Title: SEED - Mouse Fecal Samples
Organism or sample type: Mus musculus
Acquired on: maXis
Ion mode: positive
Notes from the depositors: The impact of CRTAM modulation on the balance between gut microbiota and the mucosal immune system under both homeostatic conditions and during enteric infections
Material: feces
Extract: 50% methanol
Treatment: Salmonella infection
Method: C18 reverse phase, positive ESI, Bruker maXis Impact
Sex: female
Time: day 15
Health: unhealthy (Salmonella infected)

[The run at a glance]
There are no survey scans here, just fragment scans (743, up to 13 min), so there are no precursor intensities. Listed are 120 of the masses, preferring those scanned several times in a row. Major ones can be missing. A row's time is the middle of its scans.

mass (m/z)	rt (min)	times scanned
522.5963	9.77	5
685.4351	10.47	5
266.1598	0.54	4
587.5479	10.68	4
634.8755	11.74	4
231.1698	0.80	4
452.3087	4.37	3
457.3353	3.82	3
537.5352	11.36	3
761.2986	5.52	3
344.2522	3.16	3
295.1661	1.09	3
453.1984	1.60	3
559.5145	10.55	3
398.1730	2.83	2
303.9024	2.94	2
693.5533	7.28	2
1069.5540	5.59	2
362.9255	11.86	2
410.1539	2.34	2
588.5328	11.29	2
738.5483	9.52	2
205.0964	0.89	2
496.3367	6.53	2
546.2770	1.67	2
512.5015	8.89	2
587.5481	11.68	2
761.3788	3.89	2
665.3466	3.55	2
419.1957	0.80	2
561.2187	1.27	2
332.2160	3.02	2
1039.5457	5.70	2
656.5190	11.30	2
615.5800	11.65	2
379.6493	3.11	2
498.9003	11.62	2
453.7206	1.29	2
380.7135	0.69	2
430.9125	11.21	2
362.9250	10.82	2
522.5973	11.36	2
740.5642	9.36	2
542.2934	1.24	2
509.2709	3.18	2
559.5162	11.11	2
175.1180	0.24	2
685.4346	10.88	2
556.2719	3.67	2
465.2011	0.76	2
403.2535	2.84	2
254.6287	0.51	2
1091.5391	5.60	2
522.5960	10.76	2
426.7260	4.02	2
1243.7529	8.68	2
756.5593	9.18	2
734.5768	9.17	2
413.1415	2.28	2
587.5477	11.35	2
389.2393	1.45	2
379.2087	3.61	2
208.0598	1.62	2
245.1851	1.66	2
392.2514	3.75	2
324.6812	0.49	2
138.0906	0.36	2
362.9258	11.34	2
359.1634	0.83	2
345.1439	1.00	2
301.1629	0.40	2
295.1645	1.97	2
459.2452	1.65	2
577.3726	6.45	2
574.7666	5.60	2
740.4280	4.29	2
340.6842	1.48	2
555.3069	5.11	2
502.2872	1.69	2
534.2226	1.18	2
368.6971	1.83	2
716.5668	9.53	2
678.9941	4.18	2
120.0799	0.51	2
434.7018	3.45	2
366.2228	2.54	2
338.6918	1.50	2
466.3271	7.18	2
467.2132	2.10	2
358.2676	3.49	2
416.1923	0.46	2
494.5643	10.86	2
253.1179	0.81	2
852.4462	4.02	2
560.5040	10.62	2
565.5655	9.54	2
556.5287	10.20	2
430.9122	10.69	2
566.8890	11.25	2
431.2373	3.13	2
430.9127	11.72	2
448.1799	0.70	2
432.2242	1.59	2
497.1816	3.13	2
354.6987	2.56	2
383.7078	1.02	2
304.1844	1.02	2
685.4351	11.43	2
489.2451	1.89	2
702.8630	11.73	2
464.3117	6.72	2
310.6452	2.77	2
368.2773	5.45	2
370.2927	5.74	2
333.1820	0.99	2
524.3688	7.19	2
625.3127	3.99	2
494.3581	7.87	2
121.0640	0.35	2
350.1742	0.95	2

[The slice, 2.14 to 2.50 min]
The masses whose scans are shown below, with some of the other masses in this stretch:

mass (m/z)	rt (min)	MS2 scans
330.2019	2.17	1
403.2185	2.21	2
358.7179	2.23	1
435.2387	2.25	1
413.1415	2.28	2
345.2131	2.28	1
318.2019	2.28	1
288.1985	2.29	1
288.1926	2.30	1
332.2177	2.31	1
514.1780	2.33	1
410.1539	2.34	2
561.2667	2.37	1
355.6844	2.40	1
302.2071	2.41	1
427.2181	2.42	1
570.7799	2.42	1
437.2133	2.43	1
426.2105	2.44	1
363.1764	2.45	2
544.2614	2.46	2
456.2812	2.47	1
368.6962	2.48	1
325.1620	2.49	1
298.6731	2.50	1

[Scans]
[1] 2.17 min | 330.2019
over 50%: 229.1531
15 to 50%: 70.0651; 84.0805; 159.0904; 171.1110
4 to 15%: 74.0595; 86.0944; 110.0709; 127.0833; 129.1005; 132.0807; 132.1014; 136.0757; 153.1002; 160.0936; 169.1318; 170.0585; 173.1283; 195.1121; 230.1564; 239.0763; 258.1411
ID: Tentative composition C15H28N3O5+. Estimated probability 0.61.
Annotated peaks: 258.1411 C11H20N3O4+ (C4H8O lost); 229.1531 C11H21N2O3+; 195.1121 C10H15N2O2+; 173.1283 C8H17N2O2+; 171.1110 C8H15N2O2+; 170.0585 C11H8NO+; 169.1318 C9H17N2O+; 159.0904 C10H11N2+; 153.1002 C8H13N2O+; 136.0757 C8H10NO+; 132.1014 C6H14NO2+; 132.0807 C9H10N+; 129.1005 C6H13N2O+; 110.0709 C5H8N3+; 84.0805 C5H10N+; 74.0595 C3H8NO+; 70.0651 C4H8N+
Candidates for C15H27N3O5 [M+H]+, with the chance of each: Thr-Pro-Ile, CCC(C)C(NC(=O)C1CCCN1C(=O)C(N)C(C)O)C(=O)O (0.34); Thr-Pro-Leu, CC(C)CC(NC(=O)C1CCCN1C(=O)C(N)C(C)O)C(=O)O (0.06); Pro-Thr-Ile, CCC(C)C(NC(=O)C(NC(=O)C1CCCN1)C(C)O)C(=O)O (0.04); other (0.56)

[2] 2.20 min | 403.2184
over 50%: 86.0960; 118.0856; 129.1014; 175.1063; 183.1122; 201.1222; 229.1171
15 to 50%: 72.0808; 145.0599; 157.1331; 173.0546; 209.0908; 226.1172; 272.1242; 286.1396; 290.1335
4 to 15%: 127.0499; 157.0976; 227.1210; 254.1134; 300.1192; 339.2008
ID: Likely formula C17H30N4O7 ([M+H]+, ion C17H31N4O7+). Estimated probability 1.00. Likely class: Polypeptides.
Annotated peaks: 339.2008 C16H27N4O4+ (CH2O2 + H2O lost); 290.1335 C11H20N3O6+; 229.1171 C10H17N2O4+; 226.1172 C10H16N3O3+; 209.0908 C10H13N2O3+; 201.1222 C9H17N2O3+; 183.1122 C9H15N2O2+; 175.1063 C7H15N2O3+; 173.0546 C6H9N2O4+; 157.1331 C8H17N2O+; 145.0599 C5H9N2O3+; 129.1014 C6H13N2O+; 127.0499 C5H7N2O2+; 118.0856 C5H12NO2+; 86.0960 C5H12N+; 72.0808 C4H10N+
Candidates for C17H30N4O7 [M+H]+, with the chance of each: CC(C)CC(N)C(=O)NC(CC(=O)O)C(=O)NCC(=O)NC(C(=O)O)C(C)C (in silico) (0.09); CCC(C)C(N)C(=O)NC(CC(=O)O)C(=O)NCC(=O)NC(C(=O)O)C(C)C (in silico) (0.08); other (0.83)

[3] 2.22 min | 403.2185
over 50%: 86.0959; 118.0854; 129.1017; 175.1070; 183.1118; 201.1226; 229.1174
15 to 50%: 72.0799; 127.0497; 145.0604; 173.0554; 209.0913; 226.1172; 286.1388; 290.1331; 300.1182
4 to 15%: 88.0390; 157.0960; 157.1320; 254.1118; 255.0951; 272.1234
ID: Likely formula C17H30N4O7 ([M+H]+, ion C17H31N4O7+). Estimated probability 1.00.
Annotated peaks: 290.1331 C11H20N3O6+; 255.0951 C11H15N2O5+; 254.1118 C11H16N3O4+; 229.1174 C10H17N2O4+; 226.1172 C10H16N3O3+; 209.0913 C10H13N2O3+; 201.1226 C9H17N2O3+; 183.1118 C9H15N2O2+; 175.1070 C7H15N2O3+; 173.0554 C6H9N2O4+; 157.1320 C8H17N2O+; 157.0960 C7H13N2O2+; 145.0604 C5H9N2O3+; 129.1017 C6H13N2O+; 127.0497 C5H7N2O2+; 118.0854 C5H12NO2+; 88.0390 C3H6NO2+; 86.0959 C5H12N+; 72.0799 C4H10N+
Candidates for C17H30N4O7 [M+H]+, with the chance of each: CC(C)CC(N)C(=O)NC(CC(=O)O)C(=O)NCC(=O)NC(C(=O)O)C(C)C (in silico) (0.09); CCC(C)C(N)C(=O)NC(CC(=O)O)C(=O)NCC(=O)NC(C(=O)O)C(C)C (in silico) (0.08); other (0.83)

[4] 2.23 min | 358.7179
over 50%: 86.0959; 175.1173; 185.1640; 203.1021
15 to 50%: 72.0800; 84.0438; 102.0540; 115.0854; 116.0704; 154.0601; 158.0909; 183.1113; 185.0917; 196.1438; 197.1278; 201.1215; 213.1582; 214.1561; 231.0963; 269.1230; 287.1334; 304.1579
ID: Low-mass fragments fit 116.0704 C5H10NO2+, 115.0854 C5H11N2O+, 102.0540 C4H8NO2+, 86.0959 C5H12N+, 84.0438 C4H6NO+, 72.0800 C4H10N+. No confident formula. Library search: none.

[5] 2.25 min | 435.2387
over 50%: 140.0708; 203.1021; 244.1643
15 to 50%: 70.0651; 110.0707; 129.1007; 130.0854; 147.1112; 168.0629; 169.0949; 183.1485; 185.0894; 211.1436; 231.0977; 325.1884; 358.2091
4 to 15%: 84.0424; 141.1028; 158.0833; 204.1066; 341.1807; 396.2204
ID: Probably not a sample metabolite as such: magnesium adduct ion, MgC15H38N3O8Na+. Estimated probability 0.59.

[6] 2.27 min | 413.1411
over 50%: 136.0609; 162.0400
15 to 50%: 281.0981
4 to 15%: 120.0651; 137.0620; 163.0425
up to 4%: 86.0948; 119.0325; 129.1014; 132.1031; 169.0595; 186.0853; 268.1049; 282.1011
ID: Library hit: N6-Threonylcarbamoyladenosine; C15H20N6O8; [M+H]+; CC(O)C(NC(=O)Nc1ncnc2c1ncn2C1OC(CO)C(O)C1O)C(=O)O.
Annotated peaks: 281.0981 C10H13N6O4+ (*n1cnc2c(NC(=O)NC(C(=O)O)C(C)O)ncnc21); 162.0400 C6H4N5O+; 136.0609 C5H6N5+ protonated adenine; 119.0325 C4H7O4+

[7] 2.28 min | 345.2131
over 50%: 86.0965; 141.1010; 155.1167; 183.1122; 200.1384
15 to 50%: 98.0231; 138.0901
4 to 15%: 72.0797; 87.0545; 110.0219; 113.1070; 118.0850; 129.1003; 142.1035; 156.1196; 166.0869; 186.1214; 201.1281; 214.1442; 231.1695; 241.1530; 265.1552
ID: Likely formula C15H28N4O5 ([M+H]+, ion C15H29N4O5+). Estimated probability 0.97.
Annotated peaks: 241.1530 C12H21N2O3+; 231.1695 C11H23N2O3+; 200.1384 C9H18N3O2+; 186.1214 C8H16N3O2+; 183.1122 C9H15N2O2+; 155.1167 C8H15N2O+; 141.1010 C7H13N2O+; 138.0901 C8H12NO+; 129.1003 C6H13N2O+; 118.0850 C5H12NO2+; 113.1070 C6H13N2+; 110.0219 C5H4NO2+; 98.0231 C4H4NO2+; 87.0545 C3H7N2O+; 86.0965 C5H12N+; 72.0797 C4H10N+
Candidates for C15H28N4O5 [M+H]+, with the chance of each: Asn-Leu-Val, CC(C)CC(NC(=O)C(N)CC(N)=O)C(=O)NC(C(=O)O)C(C)C (0.15); Asn-Ile-Val, CCC(C)C(NC(=O)C(N)CC(N)=O)C(=O)NC(C(=O)O)C(C)C (0.11); other (0.74)

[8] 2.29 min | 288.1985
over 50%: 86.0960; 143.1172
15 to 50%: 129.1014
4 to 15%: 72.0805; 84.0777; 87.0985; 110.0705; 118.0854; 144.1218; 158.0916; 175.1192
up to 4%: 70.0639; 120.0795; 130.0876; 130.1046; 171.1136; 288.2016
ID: Low-mass fragments fit 118.0854 C5H12NO2+, 86.0960 C5H12N+, 72.0805 C4H10N+. No confident formula. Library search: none.

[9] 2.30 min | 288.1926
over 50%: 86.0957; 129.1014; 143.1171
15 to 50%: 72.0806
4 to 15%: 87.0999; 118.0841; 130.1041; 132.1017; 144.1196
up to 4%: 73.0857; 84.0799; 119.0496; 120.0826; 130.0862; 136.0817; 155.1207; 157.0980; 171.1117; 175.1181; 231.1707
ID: Likely formula C13H25N3O4 ([M+H]+, ion C13H26N3O4+). This scan alone may not settle the call. Estimated probability 0.77.
Annotated peaks: 143.1171 C7H15N2O+; 132.1017 C6H14NO2+; 129.1014 C6H13N2O+; 86.0957 C5H12N+; 72.0806 C4H10N+
Candidates for C13H25N3O4 [M+H]+, with the chance of each: Gly-Val-Leu, CC(C)CC(NC(=O)C(NC(=O)CN)C(C)C)C(=O)O (0.23); Gly-Val-Ile, CCC(C)C(NC(=O)C(NC(=O)CN)C(C)C)C(=O)O (0.05); other (0.72)

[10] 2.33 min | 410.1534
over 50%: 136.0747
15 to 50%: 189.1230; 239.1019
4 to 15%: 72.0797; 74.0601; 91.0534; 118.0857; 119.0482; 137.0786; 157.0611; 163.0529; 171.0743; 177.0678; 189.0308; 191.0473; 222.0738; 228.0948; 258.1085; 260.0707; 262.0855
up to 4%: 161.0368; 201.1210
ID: Low-mass fragments fit 118.0857 C5H12NO2+, 91.0534 C7H7+, 74.0601 C3H8NO+, 72.0797 C4H10N+. Candidate ion formulas, none certain: C18H24N3O8+, score 0.40. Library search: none.

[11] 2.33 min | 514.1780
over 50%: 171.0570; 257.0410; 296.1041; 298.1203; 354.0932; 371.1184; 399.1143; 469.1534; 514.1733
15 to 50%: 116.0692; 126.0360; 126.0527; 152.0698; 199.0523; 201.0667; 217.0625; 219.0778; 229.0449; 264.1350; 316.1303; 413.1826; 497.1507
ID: Likely formula C21H31N5O6S2 ([M+H]+, ion C21H32N5O6S2+). Estimated probability 0.95.
Annotated peaks: 514.1733 precursor; 497.1507 C21H29N4O6S2+ (NH3 lost); 469.1534 C20H29N4O5S2+ (CH3NO lost); 413.1826 C18H29N4O5S+; 399.1143 C16H23N4O4S2+; 371.1184 C15H23N4O3S2+; 316.1303 C13H22N3O4S+; 298.1203 C13H20N3O3S+; 296.1041 C13H18N3O3S+; 201.0667 C8H13N2O2S+; 171.0570 C7H11N2OS+; 152.0698 C8H10NO2+; 126.0527 C4H6N4O+•; 126.0360 C6H8NS+; 116.0692 C5H10NO2+
Candidates for C21H31N5O6S2 [M+H]+, with the chance of each: NC1CSSCC(C(=O)N2CCCC2C(=O)O)NC(=O)C2CCCN2C(=O)C2CCCN2C1=O (in silico) (0.15); other (0.85)

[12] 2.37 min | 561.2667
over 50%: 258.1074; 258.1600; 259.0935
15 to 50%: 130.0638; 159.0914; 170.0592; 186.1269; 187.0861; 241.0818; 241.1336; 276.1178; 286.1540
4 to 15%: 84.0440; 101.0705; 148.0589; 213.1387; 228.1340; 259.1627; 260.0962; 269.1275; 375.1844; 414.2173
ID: Low-mass fragments fit 130.0638 C9H8N+, 101.0705 C4H9N2O+, 84.0440 C4H6NO+. No confident formula. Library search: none.

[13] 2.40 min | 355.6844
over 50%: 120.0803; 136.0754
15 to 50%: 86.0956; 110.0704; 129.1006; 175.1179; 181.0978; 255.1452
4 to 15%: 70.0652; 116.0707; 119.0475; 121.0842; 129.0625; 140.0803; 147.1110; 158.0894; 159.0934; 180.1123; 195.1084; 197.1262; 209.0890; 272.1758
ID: Low-mass fragments fit 147.1110 C6H15N2O2+, 140.0803 C6H10N3O+, 136.0754 C8H10NO+, 116.0707 C5H10NO2+, 86.0956 C5H12N+, 70.0652 C4H8N+. No confident formula. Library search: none.

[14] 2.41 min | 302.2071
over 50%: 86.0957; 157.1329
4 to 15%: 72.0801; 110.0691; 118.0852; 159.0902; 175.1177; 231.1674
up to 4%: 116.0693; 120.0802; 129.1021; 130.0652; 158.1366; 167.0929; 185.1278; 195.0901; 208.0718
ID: [M+H]+ of C14H27N3O4; a weak lead is Ala-Ile-Val, CCC(C)C(NC(=O)C(C)N)C(=O)NC(C(=O)O)C(C)C or something close to it. Estimated probability 0.57.
Annotated peaks: 231.1674 C11H23N2O3+ (C3H5NO lost); 159.0902 C10H11N2+; 157.1329 C8H17N2O+; 118.0852 C5H12NO2+; 86.0957 C5H12N+; 72.0801 C4H10N+

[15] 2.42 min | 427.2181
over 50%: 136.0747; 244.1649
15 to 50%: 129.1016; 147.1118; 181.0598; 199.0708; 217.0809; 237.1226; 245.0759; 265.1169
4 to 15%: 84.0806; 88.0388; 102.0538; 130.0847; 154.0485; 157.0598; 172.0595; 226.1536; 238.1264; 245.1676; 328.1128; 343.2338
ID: Low-mass fragments fit 102.0538 C4H8NO2+, 88.0388 C3H6NO2+, 84.0806 C5H10N+. No confident formula. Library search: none.

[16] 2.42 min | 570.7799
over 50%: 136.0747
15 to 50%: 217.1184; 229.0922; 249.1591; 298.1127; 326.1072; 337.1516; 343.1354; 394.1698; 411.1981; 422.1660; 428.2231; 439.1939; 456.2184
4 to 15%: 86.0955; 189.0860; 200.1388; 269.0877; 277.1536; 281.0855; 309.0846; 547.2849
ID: Low-mass fragments fit 86.0955 C5H12N+. No confident formula. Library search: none.

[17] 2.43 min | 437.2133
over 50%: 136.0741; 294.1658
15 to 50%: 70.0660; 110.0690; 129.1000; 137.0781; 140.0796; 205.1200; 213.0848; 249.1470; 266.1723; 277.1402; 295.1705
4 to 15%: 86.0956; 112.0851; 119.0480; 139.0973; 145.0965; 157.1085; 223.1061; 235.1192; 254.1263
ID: Low-mass fragments fit 86.0956 C5H12N+. No confident formula. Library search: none.

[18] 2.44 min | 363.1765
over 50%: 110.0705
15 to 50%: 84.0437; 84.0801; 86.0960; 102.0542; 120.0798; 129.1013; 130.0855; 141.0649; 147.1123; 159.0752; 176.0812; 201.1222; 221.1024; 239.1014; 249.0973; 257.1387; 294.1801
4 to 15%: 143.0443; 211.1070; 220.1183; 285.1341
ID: Likely Thyrotropin releasing hormone, NC(=O)C1CCCN1C(=O)C(Cc1cnc[nH]1)NC(=O)C1CCC(=O)N1 or a close isomer (C16H22N6O4, [M+H]+). Estimated probability 0.75.
Annotated peaks: 285.1341 C15H17N4O2+ (CH6N2O2 lost); 257.1387 C14H17N4O+; 249.0973 C11H13N4O3+; 239.1014 C11H15N2O4+; 221.1024 C10H13N4O2+; 220.1183 C10H14N5O+; 211.1070 C10H15N2O3+; 201.1222 C9H17N2O3+; 176.0812 C9H10N3O+; 159.0752 C6H11N2O3+; 147.1123 C6H15N2O2+; 143.0443 C5H7N2O3+; 141.0649 C6H9N2O2+; 130.0855 C6H12NO2+; 129.1013 C6H13N2O+; 110.0705 C5H8N3+; 102.0542 C4H8NO2+; 86.0960 C5H12N+; 84.0801 C5H10N+; 84.0437 C4H6NO+

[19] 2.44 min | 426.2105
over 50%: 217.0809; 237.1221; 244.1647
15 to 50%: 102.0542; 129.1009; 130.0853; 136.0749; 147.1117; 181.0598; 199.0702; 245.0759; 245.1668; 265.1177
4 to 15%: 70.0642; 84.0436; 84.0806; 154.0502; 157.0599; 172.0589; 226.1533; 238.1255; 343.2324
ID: Low-mass fragments fit 102.0542 C4H8NO2+, 84.0806 C5H10N+, 84.0436 C4H6NO+, 70.0642 C4H8N+. No confident formula. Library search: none.

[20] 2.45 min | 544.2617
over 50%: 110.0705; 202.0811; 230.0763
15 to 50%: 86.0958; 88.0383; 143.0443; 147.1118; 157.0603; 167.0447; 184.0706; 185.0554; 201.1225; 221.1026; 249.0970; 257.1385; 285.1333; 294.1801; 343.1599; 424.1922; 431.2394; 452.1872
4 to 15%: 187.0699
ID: Low-mass fragments fit 88.0383 C3H6NO2+, 86.0958 C5H12N+. No confident formula. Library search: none.

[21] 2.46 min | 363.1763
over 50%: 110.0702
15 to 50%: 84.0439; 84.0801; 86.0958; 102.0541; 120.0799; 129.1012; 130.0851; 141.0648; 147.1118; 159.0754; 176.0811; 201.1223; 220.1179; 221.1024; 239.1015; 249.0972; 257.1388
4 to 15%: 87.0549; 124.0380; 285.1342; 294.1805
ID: Likely Thyrotropin releasing hormone, NC(=O)C1CCCN1C(=O)C(Cc1cnc[nH]1)NC(=O)C1CCC(=O)N1 or a close isomer (C16H22N6O4, [M+H]+). Estimated probability 0.75.
Annotated peaks: 285.1342 C15H17N4O2+ (CH6N2O2 lost); 257.1388 C14H17N4O+; 249.0972 C11H13N4O3+; 239.1015 C11H15N2O4+; 221.1024 C10H13N4O2+; 220.1179 C10H14N5O+; 201.1223 C9H17N2O3+; 176.0811 C9H10N3O+; 159.0754 C6H11N2O3+; 147.1118 C6H15N2O2+; 141.0648 C6H9N2O2+; 130.0851 C6H12NO2+; 129.1012 C6H13N2O+; 124.0380 C6H6NO2+; 110.0702 C5H8N3+; 102.0541 C4H8NO2+; 87.0549 C3H7N2O+; 86.0958 C5H12N+; 84.0801 C5H10N+; 84.0439 C4H6NO+

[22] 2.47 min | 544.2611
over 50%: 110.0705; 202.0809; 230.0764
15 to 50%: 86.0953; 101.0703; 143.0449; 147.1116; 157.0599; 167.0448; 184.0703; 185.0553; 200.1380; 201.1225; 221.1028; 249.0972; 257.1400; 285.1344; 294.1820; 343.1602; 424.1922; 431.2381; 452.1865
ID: Low-mass fragments fit 101.0703 C4H9N2O+, 86.0953 C5H12N+. No confident formula. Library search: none.

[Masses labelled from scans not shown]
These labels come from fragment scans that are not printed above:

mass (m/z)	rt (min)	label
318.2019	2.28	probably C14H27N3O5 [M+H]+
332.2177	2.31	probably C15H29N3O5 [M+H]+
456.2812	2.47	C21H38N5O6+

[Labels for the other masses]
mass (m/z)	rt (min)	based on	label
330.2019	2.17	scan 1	tentatively C15H28N3O5+
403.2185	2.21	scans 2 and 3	probably C17H30N4O7 [M+H]+
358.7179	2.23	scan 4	unknown
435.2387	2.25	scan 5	probably a magnesium adduct ion
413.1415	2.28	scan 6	putatively N6-Threonylcarbamoyladenosine, C15H20N6O8 [M+H]+
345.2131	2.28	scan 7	probably C15H28N4O5 [M+H]+
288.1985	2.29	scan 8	unknown
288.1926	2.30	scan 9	probably C13H25N3O4 [M+H]+
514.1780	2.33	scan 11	probably C21H31N5O6S2 [M+H]+
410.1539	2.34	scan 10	unknown
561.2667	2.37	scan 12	unknown
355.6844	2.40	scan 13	unknown
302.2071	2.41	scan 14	tentatively Ala-Ile-Val or an isomer, C14H27N3O4 [M+H]+
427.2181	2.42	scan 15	unknown
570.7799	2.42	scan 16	unknown
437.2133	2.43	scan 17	unknown
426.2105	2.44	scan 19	unknown
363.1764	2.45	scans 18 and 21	likely Thyrotropin releasing hormone or an isomer, C16H22N6O4 [M+H]+
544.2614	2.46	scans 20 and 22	unknown
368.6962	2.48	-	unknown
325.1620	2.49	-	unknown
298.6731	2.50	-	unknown